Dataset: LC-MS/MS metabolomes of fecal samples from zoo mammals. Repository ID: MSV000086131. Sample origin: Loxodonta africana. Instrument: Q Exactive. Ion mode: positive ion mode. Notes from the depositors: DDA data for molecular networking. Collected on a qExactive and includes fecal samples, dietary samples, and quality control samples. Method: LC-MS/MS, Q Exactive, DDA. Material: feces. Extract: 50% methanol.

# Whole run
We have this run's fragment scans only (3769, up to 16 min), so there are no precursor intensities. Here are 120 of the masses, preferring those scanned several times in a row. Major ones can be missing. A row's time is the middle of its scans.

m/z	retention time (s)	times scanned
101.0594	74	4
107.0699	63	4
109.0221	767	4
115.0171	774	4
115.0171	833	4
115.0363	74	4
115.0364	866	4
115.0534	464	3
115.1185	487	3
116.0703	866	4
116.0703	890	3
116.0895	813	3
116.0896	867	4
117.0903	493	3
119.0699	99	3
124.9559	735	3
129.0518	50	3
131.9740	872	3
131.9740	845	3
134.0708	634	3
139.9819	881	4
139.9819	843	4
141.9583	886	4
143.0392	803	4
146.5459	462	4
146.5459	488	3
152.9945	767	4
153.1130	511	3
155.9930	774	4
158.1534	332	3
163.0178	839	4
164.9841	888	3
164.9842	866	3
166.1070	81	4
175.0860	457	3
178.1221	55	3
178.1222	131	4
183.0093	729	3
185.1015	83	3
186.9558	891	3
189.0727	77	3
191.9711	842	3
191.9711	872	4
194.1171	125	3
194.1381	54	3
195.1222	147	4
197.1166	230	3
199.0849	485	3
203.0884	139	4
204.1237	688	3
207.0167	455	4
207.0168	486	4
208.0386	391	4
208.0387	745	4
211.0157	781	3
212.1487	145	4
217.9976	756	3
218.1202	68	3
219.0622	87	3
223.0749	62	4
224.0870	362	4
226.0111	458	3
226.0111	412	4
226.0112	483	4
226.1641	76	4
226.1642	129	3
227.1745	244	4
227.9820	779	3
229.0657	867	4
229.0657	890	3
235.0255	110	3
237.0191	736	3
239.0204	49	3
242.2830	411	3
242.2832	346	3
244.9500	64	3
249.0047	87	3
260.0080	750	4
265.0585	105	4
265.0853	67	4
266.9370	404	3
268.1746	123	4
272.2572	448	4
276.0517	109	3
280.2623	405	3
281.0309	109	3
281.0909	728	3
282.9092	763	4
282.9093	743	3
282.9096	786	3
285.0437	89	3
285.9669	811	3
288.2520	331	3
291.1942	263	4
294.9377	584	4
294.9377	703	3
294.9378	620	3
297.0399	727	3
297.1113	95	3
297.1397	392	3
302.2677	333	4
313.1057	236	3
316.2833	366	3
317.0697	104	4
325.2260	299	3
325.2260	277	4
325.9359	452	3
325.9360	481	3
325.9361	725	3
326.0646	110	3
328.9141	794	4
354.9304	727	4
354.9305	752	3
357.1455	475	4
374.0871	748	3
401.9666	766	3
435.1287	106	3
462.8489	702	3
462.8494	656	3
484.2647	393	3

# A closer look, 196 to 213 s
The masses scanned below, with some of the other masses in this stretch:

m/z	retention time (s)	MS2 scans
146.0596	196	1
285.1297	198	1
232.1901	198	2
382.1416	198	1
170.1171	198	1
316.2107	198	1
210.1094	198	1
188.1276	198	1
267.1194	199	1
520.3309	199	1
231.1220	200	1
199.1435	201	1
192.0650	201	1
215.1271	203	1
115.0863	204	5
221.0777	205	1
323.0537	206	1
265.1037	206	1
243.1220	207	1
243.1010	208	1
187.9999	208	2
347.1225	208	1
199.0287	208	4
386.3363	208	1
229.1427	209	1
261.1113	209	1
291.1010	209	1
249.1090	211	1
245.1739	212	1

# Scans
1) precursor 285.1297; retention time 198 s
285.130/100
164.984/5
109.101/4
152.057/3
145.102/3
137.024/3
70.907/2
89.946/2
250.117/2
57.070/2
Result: Ion C12H22NaO6+, likely [M+Na]+ of C12H22O6; structure open. This ion alone may not settle the call. Confidence 0.92.
Assigned peaks: 57.070: C4H9+; 109.101: C8H13+; 137.024: C7H5O3+; 145.102: C11H13+; 285.130: precursor

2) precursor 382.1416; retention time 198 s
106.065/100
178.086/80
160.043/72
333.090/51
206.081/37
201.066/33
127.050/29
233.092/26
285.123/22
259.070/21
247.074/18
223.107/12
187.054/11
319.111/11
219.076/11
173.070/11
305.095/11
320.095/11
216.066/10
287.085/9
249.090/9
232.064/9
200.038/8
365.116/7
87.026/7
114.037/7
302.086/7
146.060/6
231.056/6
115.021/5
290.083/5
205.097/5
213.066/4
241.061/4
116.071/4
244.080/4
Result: Ion C17H24N3O5S+, likely [M+H]+ of C17H23N3O5S; structure open. Confidence 0.81. Likely class: Carboxylic acids and derivatives.
Possible structures for C17H23N3O5S [M+H]+ (probability): COC(=O)C(NC(=O)C(N)c1ccccc1)C1NC(C(=O)O)C(C)(C)S1 (in silico) (14%); something else (86%)
Assigned peaks: 87.026: C4H7S+; 106.065: C7H8N+; 114.037: C5H8NS+; 115.021: C5H7OS+; 116.071: C5H10NO2+; 127.050: C5H7N2O2+; 146.060: C9H8NO+; 160.043: C6H10NO2S+; 173.070: C10H9N2O+; 178.086: C10H12NO2+; 200.038: C8H10NO3S+; 201.066: C11H9N2O2+; 205.097: C11H13N2O2+; 206.081: C11H12NO3+; 213.066: C12H9N2O2+; 219.076: C11H11N2O3+; 223.107: C11H15N2O3+; 232.064: C9H14NO4S+; 233.092: C12H13N2O3+; 247.074: C9H15N2O4S+; 249.090: C9H17N2O4S+; 285.123: C16H17N2O3+; 287.085: C15H15N2O2S+; 305.095: C15H17N2O3S+; 319.111: C16H19N2O3S+; 320.095: C16H18NO4S+; 333.090: C16H17N2O4S+; 365.116: C17H21N2O5S+

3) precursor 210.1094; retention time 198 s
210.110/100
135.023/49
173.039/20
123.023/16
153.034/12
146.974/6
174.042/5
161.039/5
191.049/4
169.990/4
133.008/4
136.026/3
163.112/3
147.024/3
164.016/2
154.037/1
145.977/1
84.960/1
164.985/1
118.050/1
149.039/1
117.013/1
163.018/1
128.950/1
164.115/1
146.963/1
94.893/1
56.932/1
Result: Composition C9H17NNaO3+; not identified further. This ion alone may not settle the call.

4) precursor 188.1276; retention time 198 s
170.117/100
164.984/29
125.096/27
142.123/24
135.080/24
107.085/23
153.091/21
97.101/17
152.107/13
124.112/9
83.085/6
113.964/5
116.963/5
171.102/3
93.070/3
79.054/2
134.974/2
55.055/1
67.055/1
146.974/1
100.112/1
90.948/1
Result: [M+H]+ of C9H17NO3; best candidate, uncertain: 9-amino-9-oxononanoic acid, NC(=O)CCCCCCCC(=O)O. Confidence 0.52. Likely class: Fatty Acyls.
Possible structures for C9H17NO3 [M+H]+ (probability): 9-amino-9-oxononanoic acid, NC(=O)CCCCCCCC(=O)O (52%); 8-amino-7-oxononanoic acid, CC(N)C(=O)CCCCCC(=O)O (7%); 8-amino-2-methyl-8-oxooctanoic acid, CC(CCCCCC(N)=O)C(=O)O (5%); something else (36%)
Assigned peaks: 83.085: C6H11+; 97.101: C7H13+; 107.085: C8H11+; 124.112: C8H14N+; 125.096: C8H13O+; 135.080: C9H11O+; 142.123: C8H16NO+; 152.107: C9H14NO+; 153.091: C9H13O2+; 170.117: C9H16NO2+

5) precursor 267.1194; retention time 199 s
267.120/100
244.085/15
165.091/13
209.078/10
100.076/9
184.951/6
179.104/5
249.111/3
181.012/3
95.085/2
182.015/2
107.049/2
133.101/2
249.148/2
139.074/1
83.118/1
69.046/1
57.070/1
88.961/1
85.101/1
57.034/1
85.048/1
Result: Best ion formula, uncertain: C12H20NaO5+. This ion alone may not settle the call.

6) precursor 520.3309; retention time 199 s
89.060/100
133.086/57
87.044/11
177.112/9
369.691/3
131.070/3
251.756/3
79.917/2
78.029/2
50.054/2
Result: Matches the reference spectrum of undecaethylene glycol. Formula C22H46O12, ion [M+NH4]+, structure OCCOCCOCCOCCOCCOCCOCCOCCOCCOCCOCCO.
Assigned peaks: 87.044: C4H7O2+; 89.060: C4H9O2+; 131.070: C6H11O3+; 133.086: C6H13O3+; 177.112: C8H17O4+

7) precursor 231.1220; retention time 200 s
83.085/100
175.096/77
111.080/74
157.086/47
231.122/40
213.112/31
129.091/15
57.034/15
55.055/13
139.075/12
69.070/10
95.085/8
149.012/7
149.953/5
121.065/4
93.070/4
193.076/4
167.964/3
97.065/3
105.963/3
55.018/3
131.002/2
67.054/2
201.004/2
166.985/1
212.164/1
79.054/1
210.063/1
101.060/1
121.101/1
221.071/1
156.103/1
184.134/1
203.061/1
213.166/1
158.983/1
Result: Composition C11H19O5+; not identified further. Confidence 0.99.
Possible structures for C11H18O5 [M+H]+ (probability): 8-(oxiran-2-ylmethoxy)-8-oxooctanoic acid, O=C(O)CCCCCCC(=O)OCC1CO1 (24%); O=C1CCCCCCC(=O)OC(CO)CO1 (in silico) (3%); something else (73%)
Assigned peaks: 55.055: C4H7+; 57.034: C3H5O+; 69.070: C5H9+; 83.085: C6H11+; 93.070: C7H9+; 95.085: C7H11+; 111.080: C7H11O+; 121.065: C8H9O+; 129.091: C7H13O2+; 139.075: C8H11O2+; 157.086: C8H13O3+; 175.096: C8H15O4+; 213.112: C11H17O4+; 231.122: precursor

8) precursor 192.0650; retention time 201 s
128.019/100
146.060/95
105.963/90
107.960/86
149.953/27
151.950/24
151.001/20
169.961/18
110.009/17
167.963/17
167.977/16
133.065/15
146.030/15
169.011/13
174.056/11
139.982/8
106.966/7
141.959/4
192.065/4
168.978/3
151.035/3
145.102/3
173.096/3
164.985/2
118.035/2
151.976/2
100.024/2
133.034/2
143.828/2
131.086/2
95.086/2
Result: Ion C10H10NO3+, likely [M+H]+ of C10H9NO3; structure open. Much of the strong signal is not assigned to this ion.

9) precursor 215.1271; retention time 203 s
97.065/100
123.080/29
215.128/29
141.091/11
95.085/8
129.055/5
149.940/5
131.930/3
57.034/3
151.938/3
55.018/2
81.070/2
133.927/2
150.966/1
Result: Ion C11H19O4+, likely [M+H]+ of C11H18O4; structure open. Confidence 0.73.
Assigned peaks: 95.085: C7H11+; 97.065: C6H9O+; 123.080: C8H11O+; 129.055: C6H9O3+; 141.091: C8H13O2+; 215.128: precursor

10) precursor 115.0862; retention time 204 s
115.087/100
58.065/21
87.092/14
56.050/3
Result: [M+H]+ of C5H10N2O; best candidate, uncertain: 1,3-Dimethyl-2-imidazolidinone, CN1CCN(C)C1=O. Confidence 0.68.
Possible structures for C5H10N2O [M+H]+ (probability): 1,3-Dimethyl-2-imidazolidinone, CN1CCN(C)C1=O (68%); 1-methylpiperazin-2-one, CN1CCNCC1=O (7%); something else (25%)
Assigned peaks: 56.050: C3H6N+; 58.065: C3H8N+; 87.092: C4H11N2+; 115.087: precursor

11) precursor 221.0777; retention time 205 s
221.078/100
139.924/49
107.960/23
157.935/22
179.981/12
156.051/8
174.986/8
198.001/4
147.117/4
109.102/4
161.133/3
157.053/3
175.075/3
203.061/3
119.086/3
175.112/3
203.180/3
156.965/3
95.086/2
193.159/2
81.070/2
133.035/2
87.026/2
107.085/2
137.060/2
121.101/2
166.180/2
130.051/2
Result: Best ion formula, uncertain: C10H14NaO4+. This scan alone may not settle the call. Much of the strong signal is not assigned to this ion.

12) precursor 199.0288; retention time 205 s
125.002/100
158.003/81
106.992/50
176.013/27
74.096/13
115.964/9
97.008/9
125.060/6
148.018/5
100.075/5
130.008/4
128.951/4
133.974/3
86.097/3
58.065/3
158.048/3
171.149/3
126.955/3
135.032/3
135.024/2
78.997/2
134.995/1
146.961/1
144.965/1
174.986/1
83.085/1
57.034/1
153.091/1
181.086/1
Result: Small ions: 125.060 C7H9O2+. No formula scored well. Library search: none.

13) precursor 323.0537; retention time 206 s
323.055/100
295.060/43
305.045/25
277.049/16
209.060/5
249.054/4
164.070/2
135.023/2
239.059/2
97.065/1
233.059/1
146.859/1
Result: Ion C18H11O6+, likely [M+H]+ of C18H10O6; structure open. Confidence 0.81.
Assigned peaks: 209.060: C14H9O2+; 249.054: C16H9O3+; 277.049: C17H9O4+; 295.060: C17H11O5+; 323.055: precursor

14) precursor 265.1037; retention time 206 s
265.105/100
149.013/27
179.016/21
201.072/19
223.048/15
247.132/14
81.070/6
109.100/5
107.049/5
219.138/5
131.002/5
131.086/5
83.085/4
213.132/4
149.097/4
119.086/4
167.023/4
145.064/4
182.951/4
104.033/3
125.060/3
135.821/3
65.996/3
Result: Composition C12H18NaO5+; not identified further. This ion alone may not settle the call.

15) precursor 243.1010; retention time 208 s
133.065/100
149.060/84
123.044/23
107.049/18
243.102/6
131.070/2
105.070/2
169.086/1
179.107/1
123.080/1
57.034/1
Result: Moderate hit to Equol, c1(O)ccc2c(c1)OCC(c1ccc(O)cc1)C2; C15H14O3 as [M+H]+. The formula is firmer than the structure.
Assigned peaks: 105.070: C8H9+; 107.049: C7H7O+; 123.044: C7H7O2+; 133.065: C9H9O+; 149.060: C9H9O2+; 243.102: precursor

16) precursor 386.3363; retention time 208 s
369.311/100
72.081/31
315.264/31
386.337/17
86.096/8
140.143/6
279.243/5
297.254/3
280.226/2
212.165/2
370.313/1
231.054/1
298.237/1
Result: Ion C21H44N3O3+, likely [M+H]+ of C21H43N3O3; structure open. Confidence 0.93.
Possible structures for C21H43N3O3 [M+H]+ (probability): NCCCCNCCCCCNC(=O)CCCCCCCCCCC(=O)O (in silico) (16%); something else (84%)
Assigned peaks: 72.081: C4H10N+; 86.096: C5H12N+; 140.143: C9H18N+; 315.264: C17H35N2O3+; 369.311: C21H41N2O3+; 386.337: precursor

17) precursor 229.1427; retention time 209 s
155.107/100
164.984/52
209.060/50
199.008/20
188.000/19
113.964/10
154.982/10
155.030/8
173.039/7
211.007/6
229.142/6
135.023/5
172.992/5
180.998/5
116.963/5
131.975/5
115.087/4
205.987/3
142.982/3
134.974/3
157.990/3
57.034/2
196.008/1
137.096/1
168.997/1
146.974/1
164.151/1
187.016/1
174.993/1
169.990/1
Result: Best ion formula, uncertain: C12H21O4+. This ion alone may not settle the call. Much of the strong signal is not assigned to this ion.

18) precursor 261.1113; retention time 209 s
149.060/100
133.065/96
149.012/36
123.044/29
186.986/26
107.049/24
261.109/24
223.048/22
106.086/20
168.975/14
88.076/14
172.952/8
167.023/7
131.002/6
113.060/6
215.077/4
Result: Ion C15H17O4+, likely [M+H]+ of C15H16O4; structure open. Confidence 0.87.
Assigned peaks: 107.049: C7H7O+; 113.060: C6H9O2+; 123.044: C7H7O2+; 133.065: C9H9O+; 149.060: C9H9O2+

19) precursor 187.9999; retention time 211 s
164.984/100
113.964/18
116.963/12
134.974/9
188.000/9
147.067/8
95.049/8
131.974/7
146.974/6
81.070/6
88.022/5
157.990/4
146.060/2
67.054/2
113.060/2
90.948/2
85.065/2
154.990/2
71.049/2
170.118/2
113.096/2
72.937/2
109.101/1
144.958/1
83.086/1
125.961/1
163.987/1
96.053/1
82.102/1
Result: Likely inorganic or metal-containing ion. Confidence 0.80.

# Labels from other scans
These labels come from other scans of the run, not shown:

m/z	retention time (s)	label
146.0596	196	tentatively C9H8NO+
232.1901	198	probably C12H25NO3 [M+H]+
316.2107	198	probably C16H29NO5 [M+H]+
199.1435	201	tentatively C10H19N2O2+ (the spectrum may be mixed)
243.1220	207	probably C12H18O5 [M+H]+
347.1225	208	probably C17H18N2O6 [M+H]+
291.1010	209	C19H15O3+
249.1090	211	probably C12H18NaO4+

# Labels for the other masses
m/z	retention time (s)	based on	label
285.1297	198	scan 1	probably C12H22O6 [M+Na]+
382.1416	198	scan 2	probably C17H23N3O5S [M+H]+
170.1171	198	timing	probably [M+H-H2O]+ of the molecule that gives 188.1276 (tentatively 9-amino-9-oxononanoic acid)
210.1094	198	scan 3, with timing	probably [M+Na]+ of the molecule that gives 188.1276 (tentatively 9-amino-9-oxononanoic acid)
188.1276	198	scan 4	tentatively 9-amino-9-oxononanoic acid, C9H17NO3 [M+H]+
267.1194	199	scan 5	tentatively C12H20NaO5+
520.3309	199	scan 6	putatively undecaethylene glycol, C22H46O12 [M+NH4]+, usually a lab contaminant
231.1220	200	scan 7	C11H19O5+
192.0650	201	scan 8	probably C10H9NO3 [M+H]+ (the spectrum may be mixed)
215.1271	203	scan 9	probably C11H18O4 [M+H]+
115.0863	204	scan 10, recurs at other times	tentatively 1,3-Dimethyl-2-imidazolidinone, C5H10N2O [M+H]+ (perhaps background, or a peak's tail)
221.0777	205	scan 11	tentatively C10H14NaO4+ (the spectrum may be mixed)
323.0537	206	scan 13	probably C18H10O6 [M+H]+
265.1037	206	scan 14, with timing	probably [M+Na]+ of the molecule that gives 243.1220 (C12H18O5)
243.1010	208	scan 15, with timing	tentatively Equol or an isomer, C15H14O3 [M+H]+, though it may just be [M+H-H2O]+ of the molecule that gives 261.1113 (C15H16O4)
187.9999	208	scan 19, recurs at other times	probably an inorganic or metal-containing ion (perhaps background, or a peak's tail)
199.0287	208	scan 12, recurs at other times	unknown (perhaps background, or a peak's tail)
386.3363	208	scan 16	probably C21H43N3O3 [M+H]+
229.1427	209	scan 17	tentatively C12H21O4+ (the spectrum may be mixed)
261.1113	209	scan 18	probably C15H16O4 [M+H]+
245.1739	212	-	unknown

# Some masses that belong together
- At 198 s, 3 masses probably come from one molecule, tentatively 9-amino-9-oxononanoic acid (C9H17NO3): 188.1276 [M+H]+, 210.1094 [M+Na]+ and 170.1171 [M+H-H2O]+.
- At 207 s, 2 masses probably come from one molecule, C12H18O5: 243.1220 [M+H]+ and 265.1037 [M+Na]+.